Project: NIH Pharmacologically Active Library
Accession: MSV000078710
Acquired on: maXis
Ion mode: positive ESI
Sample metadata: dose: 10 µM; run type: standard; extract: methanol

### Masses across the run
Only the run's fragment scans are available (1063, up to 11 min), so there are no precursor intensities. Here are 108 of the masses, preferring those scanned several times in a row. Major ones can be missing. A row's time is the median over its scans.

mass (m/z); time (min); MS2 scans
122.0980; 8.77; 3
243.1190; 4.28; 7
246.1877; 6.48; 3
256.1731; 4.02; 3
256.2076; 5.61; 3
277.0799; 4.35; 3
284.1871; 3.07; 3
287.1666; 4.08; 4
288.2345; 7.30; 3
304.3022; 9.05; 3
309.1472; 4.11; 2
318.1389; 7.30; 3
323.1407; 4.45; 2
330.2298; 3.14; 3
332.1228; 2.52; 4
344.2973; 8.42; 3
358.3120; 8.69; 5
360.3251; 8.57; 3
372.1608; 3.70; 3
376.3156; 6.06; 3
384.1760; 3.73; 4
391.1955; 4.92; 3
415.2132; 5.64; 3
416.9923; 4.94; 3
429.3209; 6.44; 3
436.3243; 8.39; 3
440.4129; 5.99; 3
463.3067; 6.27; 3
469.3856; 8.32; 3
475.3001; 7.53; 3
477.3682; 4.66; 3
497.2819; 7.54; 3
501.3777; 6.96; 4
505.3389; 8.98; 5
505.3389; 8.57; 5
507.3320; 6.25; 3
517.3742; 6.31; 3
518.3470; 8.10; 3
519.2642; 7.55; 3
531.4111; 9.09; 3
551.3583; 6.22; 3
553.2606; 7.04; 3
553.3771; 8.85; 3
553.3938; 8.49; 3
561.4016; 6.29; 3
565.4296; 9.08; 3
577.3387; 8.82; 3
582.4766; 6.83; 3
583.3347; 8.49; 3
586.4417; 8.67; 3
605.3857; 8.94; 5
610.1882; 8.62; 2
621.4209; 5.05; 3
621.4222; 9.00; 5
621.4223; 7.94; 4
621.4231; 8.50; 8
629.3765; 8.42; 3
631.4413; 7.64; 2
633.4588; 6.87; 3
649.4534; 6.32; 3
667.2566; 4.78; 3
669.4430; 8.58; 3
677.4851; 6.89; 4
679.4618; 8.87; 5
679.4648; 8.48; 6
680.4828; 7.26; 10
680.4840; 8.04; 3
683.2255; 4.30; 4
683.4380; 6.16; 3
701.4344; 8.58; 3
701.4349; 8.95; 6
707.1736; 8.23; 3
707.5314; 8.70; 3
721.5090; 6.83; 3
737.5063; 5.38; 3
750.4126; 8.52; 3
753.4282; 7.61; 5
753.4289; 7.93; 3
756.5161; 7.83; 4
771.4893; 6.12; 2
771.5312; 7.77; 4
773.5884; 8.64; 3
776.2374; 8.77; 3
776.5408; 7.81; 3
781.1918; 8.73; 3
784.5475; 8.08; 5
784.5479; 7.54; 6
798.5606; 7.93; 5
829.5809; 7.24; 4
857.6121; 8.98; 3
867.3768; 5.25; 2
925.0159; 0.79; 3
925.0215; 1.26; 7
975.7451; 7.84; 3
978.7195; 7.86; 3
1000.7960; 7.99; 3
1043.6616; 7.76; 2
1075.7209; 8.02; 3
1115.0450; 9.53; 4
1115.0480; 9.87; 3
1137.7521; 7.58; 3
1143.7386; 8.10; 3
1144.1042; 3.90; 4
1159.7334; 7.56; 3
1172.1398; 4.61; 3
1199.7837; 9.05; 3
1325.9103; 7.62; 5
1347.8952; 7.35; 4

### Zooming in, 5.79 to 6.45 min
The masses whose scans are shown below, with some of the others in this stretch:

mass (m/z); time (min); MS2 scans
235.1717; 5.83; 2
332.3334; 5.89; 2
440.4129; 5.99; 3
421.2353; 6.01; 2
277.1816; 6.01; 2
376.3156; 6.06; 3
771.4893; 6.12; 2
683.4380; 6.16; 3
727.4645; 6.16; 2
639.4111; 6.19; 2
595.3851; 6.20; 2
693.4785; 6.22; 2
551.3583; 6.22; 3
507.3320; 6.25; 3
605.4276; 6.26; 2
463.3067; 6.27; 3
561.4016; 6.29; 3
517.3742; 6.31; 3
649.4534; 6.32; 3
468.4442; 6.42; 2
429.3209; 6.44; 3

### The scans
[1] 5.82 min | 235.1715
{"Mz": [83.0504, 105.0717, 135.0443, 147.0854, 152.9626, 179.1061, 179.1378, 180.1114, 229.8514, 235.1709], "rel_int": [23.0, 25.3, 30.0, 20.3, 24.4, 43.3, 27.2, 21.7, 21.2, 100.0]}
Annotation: The ion is C15H23O2+. This scan alone may not settle the call. Much of the strong signal is not assigned to this ion.

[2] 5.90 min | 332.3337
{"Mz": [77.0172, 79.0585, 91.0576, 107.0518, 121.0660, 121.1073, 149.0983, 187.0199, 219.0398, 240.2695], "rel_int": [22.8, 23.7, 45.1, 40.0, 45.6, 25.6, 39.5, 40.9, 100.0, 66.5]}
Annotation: Ion formula probably C23H42N+. Much of the strong signal is not assigned to this ion.

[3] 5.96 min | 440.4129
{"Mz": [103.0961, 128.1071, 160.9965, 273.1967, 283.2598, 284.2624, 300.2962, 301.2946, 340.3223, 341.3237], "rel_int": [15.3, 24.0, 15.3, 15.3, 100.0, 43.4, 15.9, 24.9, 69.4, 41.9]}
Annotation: The ion is C27H54NO3+. This scan alone may not settle the call. Much of the strong signal is not assigned to this ion.

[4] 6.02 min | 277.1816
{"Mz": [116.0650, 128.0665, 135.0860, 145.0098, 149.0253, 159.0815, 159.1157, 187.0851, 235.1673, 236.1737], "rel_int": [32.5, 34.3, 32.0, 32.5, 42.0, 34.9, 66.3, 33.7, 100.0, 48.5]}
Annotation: Ion formula probably C17H25O3+. Much of the strong signal is not assigned to this ion.

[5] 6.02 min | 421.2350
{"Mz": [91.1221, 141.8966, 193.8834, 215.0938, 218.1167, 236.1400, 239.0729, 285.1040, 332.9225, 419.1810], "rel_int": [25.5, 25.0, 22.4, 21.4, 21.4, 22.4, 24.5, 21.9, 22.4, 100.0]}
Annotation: Ion formula probably C18H39NaO7P+. This scan alone may not settle the call. Much of the strong signal is not assigned to this ion.

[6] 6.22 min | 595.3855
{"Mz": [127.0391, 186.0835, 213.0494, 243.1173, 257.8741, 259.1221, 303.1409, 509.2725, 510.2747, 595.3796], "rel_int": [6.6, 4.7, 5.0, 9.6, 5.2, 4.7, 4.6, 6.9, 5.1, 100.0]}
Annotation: Ion formula probably C33H55O9+. This scan alone may not settle the call.

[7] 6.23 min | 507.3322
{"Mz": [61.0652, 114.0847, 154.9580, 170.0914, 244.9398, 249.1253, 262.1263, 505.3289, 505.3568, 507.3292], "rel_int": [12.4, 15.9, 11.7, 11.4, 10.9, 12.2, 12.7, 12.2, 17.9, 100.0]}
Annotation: Ion formula probably C29H47O7+. This scan alone may not settle the call.

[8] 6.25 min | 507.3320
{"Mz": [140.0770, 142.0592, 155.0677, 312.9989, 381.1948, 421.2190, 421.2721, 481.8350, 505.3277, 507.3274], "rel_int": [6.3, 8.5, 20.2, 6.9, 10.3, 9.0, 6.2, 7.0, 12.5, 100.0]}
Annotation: Ion formula probably C29H47O7+. This scan alone may not settle the call.

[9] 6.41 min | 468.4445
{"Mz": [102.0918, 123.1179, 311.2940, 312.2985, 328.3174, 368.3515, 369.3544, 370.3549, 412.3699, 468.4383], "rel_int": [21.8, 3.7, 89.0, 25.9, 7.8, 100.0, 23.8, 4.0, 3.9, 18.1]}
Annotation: [M+H]+ of C29H57NO3; a weak lead is CCCCCCCCCCCCCCCCCC(=O)OCCN1C(C)(C)CC(O)CC1(C)C or something close to it. Confidence 0.62. Class: Fatty Acyls.
Peak assignments: 102.0918 C5H12NO+; 311.2940 C20H39O2+ (loss of C9H19NO); 328.3174 C20H42NO2+ (loss of C9H16O); 368.3515 C23H46NO2+ (loss of C6H12O); 468.4383 C29H58NO3+ precursor

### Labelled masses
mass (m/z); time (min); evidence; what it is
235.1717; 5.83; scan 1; probably C15H23O2+ (the spectrum may be mixed)
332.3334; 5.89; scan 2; tentatively C23H42N+ (the spectrum may be mixed)
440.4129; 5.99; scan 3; probably C27H54NO3+ (the spectrum may be mixed)
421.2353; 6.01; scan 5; tentatively C18H39NaO7P+ (the spectrum may be mixed)
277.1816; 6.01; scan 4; tentatively C17H25O3+ (the spectrum may be mixed)
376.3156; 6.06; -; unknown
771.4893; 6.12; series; likely a PEG-type polymer or detergent, in a series with steps of C2H4O
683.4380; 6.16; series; likely a PEG-type polymer or detergent, in a series with steps of C2H4O
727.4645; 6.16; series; likely a PEG-type polymer or detergent, in a series with steps of C2H4O
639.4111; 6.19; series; likely a PEG-type polymer or detergent, in a series with steps of C2H4O
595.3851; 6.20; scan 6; tentatively C33H55O9+, in a PEG-type series, so probably a contaminant
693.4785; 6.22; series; likely a PEG-type polymer or detergent, in a series with steps of C2H4O
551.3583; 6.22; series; likely a PEG-type polymer or detergent, in a series with steps of C2H4O
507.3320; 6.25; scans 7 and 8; tentatively C29H47O7+, in a PEG-type series, so probably a contaminant
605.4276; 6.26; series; likely a PEG-type polymer or detergent, in a series with steps of C2H4O
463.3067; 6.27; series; likely a PEG-type polymer or detergent, in a series with steps of C2H4O
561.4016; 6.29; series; likely a PEG-type polymer or detergent, in a series with steps of C2H4O
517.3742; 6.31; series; likely a PEG-type polymer or detergent, in a series with steps of C2H4O
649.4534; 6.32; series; likely a PEG-type polymer or detergent, in a series with steps of C2H4O
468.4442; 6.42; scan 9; tentatively CCCCCCCCCCCCCCCCCC(=O)OCCN1C(C)(C)CC(O)CC1(C)C or an isomer, C29H57NO3 [M+H]+, usually a lab contaminant
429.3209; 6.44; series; likely a PEG-type polymer or detergent, in a series with steps of C2H4O